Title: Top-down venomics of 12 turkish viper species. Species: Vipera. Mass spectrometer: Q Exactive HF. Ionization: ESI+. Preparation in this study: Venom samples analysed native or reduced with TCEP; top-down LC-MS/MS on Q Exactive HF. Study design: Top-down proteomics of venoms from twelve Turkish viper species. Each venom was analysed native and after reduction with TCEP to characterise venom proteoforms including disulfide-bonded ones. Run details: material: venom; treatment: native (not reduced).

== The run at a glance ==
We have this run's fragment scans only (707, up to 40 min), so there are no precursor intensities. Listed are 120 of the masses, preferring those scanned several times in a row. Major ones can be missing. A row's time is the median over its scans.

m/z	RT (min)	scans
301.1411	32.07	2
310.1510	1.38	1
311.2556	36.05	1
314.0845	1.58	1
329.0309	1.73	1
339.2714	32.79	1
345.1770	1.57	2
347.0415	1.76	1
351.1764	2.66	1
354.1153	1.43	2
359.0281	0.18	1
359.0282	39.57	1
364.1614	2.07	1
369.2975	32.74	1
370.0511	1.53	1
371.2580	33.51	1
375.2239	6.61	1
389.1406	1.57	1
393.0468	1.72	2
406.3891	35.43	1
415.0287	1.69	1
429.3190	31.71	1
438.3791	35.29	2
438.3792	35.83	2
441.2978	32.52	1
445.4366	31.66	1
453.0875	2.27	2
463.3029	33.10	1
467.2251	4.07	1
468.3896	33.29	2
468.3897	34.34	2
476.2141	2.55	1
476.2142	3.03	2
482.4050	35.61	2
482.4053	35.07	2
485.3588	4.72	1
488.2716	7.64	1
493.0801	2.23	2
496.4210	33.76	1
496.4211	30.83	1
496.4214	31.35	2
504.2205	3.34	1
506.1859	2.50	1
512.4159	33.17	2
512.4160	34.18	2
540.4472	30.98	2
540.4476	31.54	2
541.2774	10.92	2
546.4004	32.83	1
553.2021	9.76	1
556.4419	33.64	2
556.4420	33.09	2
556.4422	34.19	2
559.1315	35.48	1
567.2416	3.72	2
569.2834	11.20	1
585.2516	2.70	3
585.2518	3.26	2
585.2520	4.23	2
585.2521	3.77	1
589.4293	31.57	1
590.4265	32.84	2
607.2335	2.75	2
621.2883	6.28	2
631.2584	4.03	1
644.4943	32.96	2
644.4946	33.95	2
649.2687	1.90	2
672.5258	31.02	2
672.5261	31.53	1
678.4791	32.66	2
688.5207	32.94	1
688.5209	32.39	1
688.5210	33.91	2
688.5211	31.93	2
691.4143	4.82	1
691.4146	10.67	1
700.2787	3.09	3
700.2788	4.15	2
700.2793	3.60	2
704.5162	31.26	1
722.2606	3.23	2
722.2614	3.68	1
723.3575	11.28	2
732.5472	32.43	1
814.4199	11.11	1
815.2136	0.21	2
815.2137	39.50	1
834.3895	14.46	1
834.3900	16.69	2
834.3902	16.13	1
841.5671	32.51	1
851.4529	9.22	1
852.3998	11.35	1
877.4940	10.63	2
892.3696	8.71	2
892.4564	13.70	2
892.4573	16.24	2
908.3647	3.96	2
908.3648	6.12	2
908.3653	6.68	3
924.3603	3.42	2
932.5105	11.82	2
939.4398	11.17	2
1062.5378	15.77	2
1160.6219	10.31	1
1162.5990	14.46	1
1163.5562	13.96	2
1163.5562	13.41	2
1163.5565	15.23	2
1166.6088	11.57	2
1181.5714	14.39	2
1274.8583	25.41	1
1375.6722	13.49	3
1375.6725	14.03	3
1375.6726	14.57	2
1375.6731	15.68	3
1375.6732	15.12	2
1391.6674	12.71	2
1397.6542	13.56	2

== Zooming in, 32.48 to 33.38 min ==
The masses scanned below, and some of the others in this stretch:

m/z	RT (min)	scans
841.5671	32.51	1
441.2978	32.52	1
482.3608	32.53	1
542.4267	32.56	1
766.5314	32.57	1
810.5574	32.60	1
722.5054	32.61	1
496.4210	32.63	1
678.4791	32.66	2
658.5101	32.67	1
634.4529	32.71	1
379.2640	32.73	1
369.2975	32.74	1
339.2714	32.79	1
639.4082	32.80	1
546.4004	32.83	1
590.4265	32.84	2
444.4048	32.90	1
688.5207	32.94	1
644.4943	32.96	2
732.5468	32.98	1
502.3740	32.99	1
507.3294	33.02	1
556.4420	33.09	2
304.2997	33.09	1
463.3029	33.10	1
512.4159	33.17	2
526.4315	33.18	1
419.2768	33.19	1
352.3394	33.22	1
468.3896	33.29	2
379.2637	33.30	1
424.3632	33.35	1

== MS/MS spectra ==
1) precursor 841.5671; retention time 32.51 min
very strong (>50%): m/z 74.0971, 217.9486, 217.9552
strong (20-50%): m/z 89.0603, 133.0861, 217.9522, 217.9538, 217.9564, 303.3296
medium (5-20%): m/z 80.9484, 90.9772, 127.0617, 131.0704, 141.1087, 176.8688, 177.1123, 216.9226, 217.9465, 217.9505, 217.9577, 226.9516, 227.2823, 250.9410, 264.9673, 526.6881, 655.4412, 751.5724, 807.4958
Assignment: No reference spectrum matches. No confident formula. Fragments with one fitting formula: 133.0861 C6H13O3+, 131.0704 C6H11O3+, 89.0603 C4H9O2+, 74.0971 C4H12N+.

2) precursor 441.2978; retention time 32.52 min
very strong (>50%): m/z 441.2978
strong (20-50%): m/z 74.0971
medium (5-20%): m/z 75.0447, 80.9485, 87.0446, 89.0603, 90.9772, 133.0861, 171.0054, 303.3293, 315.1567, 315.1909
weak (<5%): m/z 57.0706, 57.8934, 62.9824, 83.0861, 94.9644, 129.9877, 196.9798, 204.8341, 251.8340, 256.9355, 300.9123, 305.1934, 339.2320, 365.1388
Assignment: Tentative composition C26H42NaO4+. This spectrum alone may not be enough to confirm it.

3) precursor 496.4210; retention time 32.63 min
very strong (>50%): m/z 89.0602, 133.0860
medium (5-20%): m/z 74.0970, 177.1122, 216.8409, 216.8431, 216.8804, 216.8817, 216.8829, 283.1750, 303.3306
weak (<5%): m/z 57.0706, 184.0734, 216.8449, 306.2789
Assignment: Likely formula C26H54O7 ([M+NH4]+, ion C26H58NO7+).
Assigned peaks:
  m/z 57.0706 C4H9+

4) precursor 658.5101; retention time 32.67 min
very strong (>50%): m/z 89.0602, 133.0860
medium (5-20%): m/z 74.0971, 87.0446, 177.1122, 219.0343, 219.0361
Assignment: Likely formula C33H68O11 ([M+NH4]+, ion C33H72NO11+). Class: Organooxygen compounds.
Possible structures for C33H68O11 [M+NH4]+ (probability):
  C13-Alcohol-10-ethoxylate, CCCCCCCCCCCCCOCCOCCOCCOCCOCCOCCOCCOCCOCCOCCO, p=0.22
  CCCCCCCCCCCC(C)OCCOCCOCCOCCOCCOCCOCCOCCOCCOCCO, p=0.20
  CC(C)CCCCCCCCCCOCCOCCOCCOCCOCCOCCOCCOCCOCCOCCO, p=0.05
  not listed, p=0.53
Assigned peaks:
  m/z 87.0446 C4H7O2+
  m/z 89.0602 C4H9O2+
  m/z 133.0860 C6H13O3+
  m/z 177.1122 C8H17O4+

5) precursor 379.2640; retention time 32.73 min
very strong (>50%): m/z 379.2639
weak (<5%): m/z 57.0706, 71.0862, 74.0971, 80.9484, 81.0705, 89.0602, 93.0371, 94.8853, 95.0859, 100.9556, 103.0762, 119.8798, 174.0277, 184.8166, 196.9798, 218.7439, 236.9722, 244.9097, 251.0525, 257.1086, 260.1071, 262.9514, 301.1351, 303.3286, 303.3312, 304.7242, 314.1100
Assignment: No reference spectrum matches. No confident formula. Fragments with one fitting formula: 103.0762 C5H11O2+, 95.0859 C7H11+, 89.0602 C4H9O2+, 81.0705 C6H9+, 74.0971 C4H12N+, 71.0862 C5H11+, 57.0706 C4H9+.

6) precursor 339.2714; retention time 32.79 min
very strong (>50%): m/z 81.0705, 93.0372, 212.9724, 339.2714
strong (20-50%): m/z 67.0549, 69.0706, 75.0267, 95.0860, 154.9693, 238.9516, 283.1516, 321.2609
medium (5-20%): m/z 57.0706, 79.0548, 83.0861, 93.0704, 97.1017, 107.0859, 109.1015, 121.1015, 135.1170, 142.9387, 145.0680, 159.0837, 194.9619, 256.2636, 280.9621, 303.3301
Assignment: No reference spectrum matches. No confident formula. Neutral losses: H2O to 321.2609. Fragments with one fitting formula: 135.1170 C10H15+, 121.1015 C9H13+, 109.1015 C8H13+, 107.0859 C8H11+, 97.1017 C7H13+, 95.0860 C7H11+, 93.0704 C7H9+, 83.0861 C6H11+, 81.0705 C6H9+, 79.0548 C6H7+, 69.0706 C5H9+, 67.0549 C5H7+, 57.0706 C4H9+.

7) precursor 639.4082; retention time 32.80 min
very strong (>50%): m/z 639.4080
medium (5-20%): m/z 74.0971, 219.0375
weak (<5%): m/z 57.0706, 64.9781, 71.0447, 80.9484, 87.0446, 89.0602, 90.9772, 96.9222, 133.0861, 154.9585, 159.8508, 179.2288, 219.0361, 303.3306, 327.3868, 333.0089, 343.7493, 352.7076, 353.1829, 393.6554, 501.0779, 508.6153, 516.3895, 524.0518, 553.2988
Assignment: The ion is C33H60NaO10+. Another ion of the same compound would help confirm this.

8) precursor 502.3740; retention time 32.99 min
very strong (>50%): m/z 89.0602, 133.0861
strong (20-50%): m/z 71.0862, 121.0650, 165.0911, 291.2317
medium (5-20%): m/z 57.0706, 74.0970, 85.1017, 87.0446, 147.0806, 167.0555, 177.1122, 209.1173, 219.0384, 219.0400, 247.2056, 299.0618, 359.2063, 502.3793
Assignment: Likely formula C27H48O7 ([M+NH4]+, ion C27H52NO7+). Class: Benzene and substituted derivatives.
Possible structures for C27H48O7 [M+NH4]+ (probability):
  CCCCCCC(C)(C)c1ccc(OCCOCCOCCOCCOCCOCCO)cc1, p=0.21
  CCCCCCCCCc1ccc(OCCOCCOCCOCCOCCOCCO)cc1, p=0.14
  not listed, p=0.65
Assigned peaks:
  m/z 57.0706 C4H9+
  m/z 71.0862 C5H11+
  m/z 85.1017 C6H13+
  m/z 87.0446 C4H7O2+
  m/z 121.0650 C8H9O+
  m/z 147.0806 C10H11O+
  m/z 165.0911 C10H13O2+
  m/z 167.0555 C5H11O6+
  m/z 209.1173 C12H17O3+
  m/z 247.2056 C17H27O+
  m/z 502.3793 precursor

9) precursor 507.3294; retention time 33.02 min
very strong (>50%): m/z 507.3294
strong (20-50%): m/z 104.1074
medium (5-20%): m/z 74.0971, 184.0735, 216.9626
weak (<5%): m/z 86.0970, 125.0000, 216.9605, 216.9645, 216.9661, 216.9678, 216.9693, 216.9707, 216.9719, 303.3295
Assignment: Appears at about the same time as scan 8, and the two masses fit one molecule, C27H48O7, as [M+NH4]+ there and [M+Na]+ here. The ion is then C27H48NaO7+.

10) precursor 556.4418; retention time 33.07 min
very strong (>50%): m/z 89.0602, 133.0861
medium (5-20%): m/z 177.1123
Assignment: [M+NH4]+ of C28H58O9; a weak lead is Octaethylene glycol monododecyl ether, CCCCCCCCCCCCOCCOCCOCCOCCOCCOCCOCCOCCO or something close to it. Class: Organooxygen compounds.
Possible structures for C28H58O9 [M+NH4]+ (probability):
  Octaethylene glycol monododecyl ether, CCCCCCCCCCCCOCCOCCOCCOCCOCCOCCOCCOCCO, p=0.43
  not listed, p=0.57
Assigned peaks:
  m/z 89.0602 C4H9O2+
  m/z 133.0861 C6H13O3+
  m/z 177.1123 C8H17O4+

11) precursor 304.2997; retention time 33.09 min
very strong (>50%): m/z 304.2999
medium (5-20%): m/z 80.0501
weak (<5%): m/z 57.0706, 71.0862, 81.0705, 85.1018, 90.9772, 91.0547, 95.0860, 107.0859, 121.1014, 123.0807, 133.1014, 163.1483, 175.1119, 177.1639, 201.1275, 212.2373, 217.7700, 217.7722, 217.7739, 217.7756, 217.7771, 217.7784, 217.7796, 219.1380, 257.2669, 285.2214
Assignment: [M]+ of C21H38N; a weak lead is Cetylpyridinium, CCCCCCCCCCCCCCCC[n+]1ccccc1 or something close to it. Class: Pyridines and derivatives.
Assigned peaks:
  m/z 57.0706 C4H9+
  m/z 71.0862 C5H11+
  m/z 80.0501 C5H6N+
  m/z 81.0705 C6H9+
  m/z 85.1018 C6H13+
  m/z 91.0547 C7H7+
  m/z 95.0860 C7H11+
  m/z 107.0859 C8H11+
  m/z 121.1014 C9H13+
  m/z 133.1014 C10H13+
  m/z 163.1483 C12H19+
  m/z 177.1639 C13H21+
  m/z 212.2373 C14H30N+ (loss of C7H8)
  m/z 304.2999 precursor

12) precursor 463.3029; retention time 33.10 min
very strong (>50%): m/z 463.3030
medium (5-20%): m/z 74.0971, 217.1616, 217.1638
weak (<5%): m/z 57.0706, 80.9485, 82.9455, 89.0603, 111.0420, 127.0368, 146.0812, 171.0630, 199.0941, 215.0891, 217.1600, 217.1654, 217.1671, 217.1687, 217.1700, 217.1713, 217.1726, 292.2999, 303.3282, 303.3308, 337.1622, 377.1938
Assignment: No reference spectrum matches. No confident formula. Fragments with one fitting formula: 74.0971 C4H12N+, 57.0706 C4H9+.

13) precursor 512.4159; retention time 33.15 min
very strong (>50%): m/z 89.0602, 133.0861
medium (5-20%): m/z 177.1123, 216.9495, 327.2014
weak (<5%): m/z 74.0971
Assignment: [M+NH4]+ of C26H54O8; a weak lead is Dodecylheptaglycol, CCCCCCCCCCCCOCCOCCOCCOCCOCCOCCOCCO or something close to it. Class: Organooxygen compounds.
Assigned peaks:
  m/z 89.0602 C4H9O2+
  m/z 133.0861 C6H13O3+
  m/z 177.1123 C8H17O4+
  m/z 327.2014 C14H31O8+

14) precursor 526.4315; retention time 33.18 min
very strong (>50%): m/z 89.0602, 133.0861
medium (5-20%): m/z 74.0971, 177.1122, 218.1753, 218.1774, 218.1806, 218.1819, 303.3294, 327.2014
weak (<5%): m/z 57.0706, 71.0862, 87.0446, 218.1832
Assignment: Tentative composition C27H60NO8+. Class: Organooxygen compounds.
Possible structures for C27H56O8 [M+NH4]+ (probability):
  CCCCCCCCCCCCCOCCOCCOCCOCCOCCOCCOCCO, p=0.12
  CC(C)CCCCCCCCCCOCCOCCOCCOCCOCCOCCOCCO, p=0.03
  CCCCCCCCCCCC(C)OCCOCCOCCOCCOCCOCCOCCO (in silico), p=0.03
  not listed, p=0.82
Assigned peaks:
  m/z 57.0706 C4H9+
  m/z 71.0862 C5H11+
  m/z 87.0446 C4H7O2+
  m/z 218.1753 C11H24NO3+
  m/z 327.2014 C14H31O8+

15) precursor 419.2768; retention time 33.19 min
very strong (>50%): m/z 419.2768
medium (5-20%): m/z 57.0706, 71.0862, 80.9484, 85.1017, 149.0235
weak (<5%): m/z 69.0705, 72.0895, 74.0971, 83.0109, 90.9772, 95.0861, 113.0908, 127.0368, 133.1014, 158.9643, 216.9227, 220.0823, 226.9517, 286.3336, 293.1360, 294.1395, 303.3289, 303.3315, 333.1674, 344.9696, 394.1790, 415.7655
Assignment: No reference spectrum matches. No confident formula. Fragments with one fitting formula: 149.0235 C8H5O3+, 133.1014 C10H13+, 95.0861 C7H11+, 85.1017 C6H13+, 74.0971 C4H12N+, 71.0862 C5H11+, 57.0706 C4H9+.

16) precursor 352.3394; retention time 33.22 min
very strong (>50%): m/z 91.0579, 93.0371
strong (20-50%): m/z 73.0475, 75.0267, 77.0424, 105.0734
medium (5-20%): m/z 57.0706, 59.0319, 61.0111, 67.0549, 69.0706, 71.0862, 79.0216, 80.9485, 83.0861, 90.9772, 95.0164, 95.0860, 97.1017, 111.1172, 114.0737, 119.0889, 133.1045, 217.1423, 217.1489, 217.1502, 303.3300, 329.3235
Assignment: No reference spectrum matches. No confident formula. Fragments with one fitting formula: 111.1172 C8H15+, 97.1017 C7H13+, 95.0860 C7H11+, 83.0861 C6H11+, 71.0862 C5H11+, 69.0706 C5H9+, 67.0549 C5H7+, 57.0706 C4H9+.

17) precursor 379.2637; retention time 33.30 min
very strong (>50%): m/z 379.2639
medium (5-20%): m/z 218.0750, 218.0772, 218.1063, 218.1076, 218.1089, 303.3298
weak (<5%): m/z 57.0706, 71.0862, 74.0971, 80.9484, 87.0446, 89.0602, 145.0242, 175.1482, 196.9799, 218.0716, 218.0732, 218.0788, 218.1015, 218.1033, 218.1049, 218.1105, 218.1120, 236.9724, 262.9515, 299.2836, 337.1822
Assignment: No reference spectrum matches. No confident formula. Fragments with one fitting formula: 89.0602 C4H9O2+, 87.0446 C4H7O2+, 74.0971 C4H12N+, 71.0862 C5H11+, 57.0706 C4H9+.

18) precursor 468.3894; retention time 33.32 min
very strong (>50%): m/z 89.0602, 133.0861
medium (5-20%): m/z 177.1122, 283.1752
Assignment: Likely formula C24H50O7 ([M+NH4]+, ion C24H54NO7+). Class: Organooxygen compounds.
Possible structures for C24H50O7 [M+NH4]+ (probability):
  Hexaethylene glycol monododecyl ether, CCCCCCCCCCCCOCCOCCOCCOCCOCCOCCO, p=0.15
  CCCCCCCCCCC(C)OCCOCCOCCOCCOCCOCCO (in silico), p=0.05
  CCCCCCCC(CCCC)OCCOCCOCCOCCOCCOCCO, p=0.04
  not listed, p=0.76
Assigned peaks:
  m/z 283.1752 C12H27O7+

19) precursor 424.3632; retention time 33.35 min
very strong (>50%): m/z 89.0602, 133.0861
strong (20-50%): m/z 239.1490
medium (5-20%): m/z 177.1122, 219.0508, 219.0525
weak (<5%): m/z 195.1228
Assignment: [M+NH4]+ of C22H46O6; probably Laureth-5, CCCCCCCCCCCCOCCOCCOCCOCCOCCO or a near isomer. Class: Organooxygen compounds.
Possible structures for C22H46O6 [M+NH4]+ (probability):
  Laureth-5, CCCCCCCCCCCCOCCOCCOCCOCCOCCO, p=0.49
  CCCCCCCCCCC(C)OCCOCCOCCOCCOCCO, p=0.17
  CCCCCCCCCC(CC)OCCOCCOCCOCCOCCO, p=0.09
  CCCCCCCC(CCCC)OCCOCCOCCOCCOCCO, p=0.04
  not listed, p=0.21
Assigned peaks:
  m/z 195.1228 C8H19O5+
  m/z 239.1490 C10H23O6+

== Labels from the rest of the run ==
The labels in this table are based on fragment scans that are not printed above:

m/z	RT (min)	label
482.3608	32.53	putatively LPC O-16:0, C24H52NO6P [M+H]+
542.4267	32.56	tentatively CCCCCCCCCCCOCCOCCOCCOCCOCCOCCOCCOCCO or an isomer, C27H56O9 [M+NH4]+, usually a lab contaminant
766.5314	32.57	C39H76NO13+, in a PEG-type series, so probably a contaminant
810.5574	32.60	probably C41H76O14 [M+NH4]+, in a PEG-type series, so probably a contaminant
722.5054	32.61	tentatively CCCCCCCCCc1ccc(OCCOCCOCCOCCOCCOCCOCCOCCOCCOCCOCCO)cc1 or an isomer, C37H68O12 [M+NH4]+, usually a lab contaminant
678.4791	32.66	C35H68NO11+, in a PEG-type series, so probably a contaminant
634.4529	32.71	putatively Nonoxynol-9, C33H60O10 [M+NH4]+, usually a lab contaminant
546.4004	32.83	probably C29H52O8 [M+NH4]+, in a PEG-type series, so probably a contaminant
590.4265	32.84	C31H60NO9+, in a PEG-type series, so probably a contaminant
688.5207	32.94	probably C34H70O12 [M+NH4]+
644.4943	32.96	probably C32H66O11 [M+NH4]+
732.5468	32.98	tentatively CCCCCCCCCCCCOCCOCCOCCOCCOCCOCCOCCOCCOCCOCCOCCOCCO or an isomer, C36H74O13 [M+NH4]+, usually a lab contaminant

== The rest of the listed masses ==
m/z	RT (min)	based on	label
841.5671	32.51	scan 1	unlabelled
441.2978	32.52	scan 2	tentatively C26H42NaO4+
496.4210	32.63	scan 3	probably C26H54O7 [M+NH4]+
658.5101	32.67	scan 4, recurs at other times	probably C33H68O11 [M+NH4]+ (perhaps background, or a peak's tail)
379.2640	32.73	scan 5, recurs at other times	unlabelled (perhaps background, or a peak's tail)
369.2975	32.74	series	likely an ethoxylated polymer, in a series 44.026 Da apart in neutral mass
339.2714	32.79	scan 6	unlabelled
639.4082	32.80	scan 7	probably C33H60NaO10+
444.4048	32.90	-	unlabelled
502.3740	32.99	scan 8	probably C27H48O7 [M+NH4]+, in a PEG-type series, so probably a contaminant
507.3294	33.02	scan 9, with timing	probably [M+Na]+ of the molecule that gives 502.3740 (C27H48O7), in a PEG-type series, so probably a contaminant
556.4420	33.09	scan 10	tentatively Octaethylene glycol monododecyl ether or an isomer, C28H58O9 [M+NH4]+, usually a lab contaminant
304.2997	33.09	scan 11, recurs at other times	tentatively Cetylpyridinium or an isomer, C21H38N [M]+, usually a lab contaminant (perhaps background, or a peak's tail)
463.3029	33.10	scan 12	unlabelled
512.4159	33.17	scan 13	tentatively Dodecylheptaglycol or an isomer, C26H54O8 [M+NH4]+, usually a lab contaminant
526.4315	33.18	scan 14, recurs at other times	tentatively C27H60NO8+ (perhaps background, or a peak's tail)
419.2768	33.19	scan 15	unlabelled
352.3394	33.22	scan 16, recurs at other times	unlabelled (perhaps background, or a peak's tail)
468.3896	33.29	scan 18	probably C24H50O7 [M+NH4]+
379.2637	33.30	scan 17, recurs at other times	unlabelled (perhaps background, or a peak's tail)
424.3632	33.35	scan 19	likely Laureth-5 or an isomer, C22H46O6 [M+NH4]+, usually a lab contaminant

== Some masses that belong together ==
- At 32.99 min, 2 masses probably come from one molecule, C27H48O7, in a PEG-type series, so probably a contaminant: 502.3740 [M+NH4]+ and 507.3294 [M+Na]+.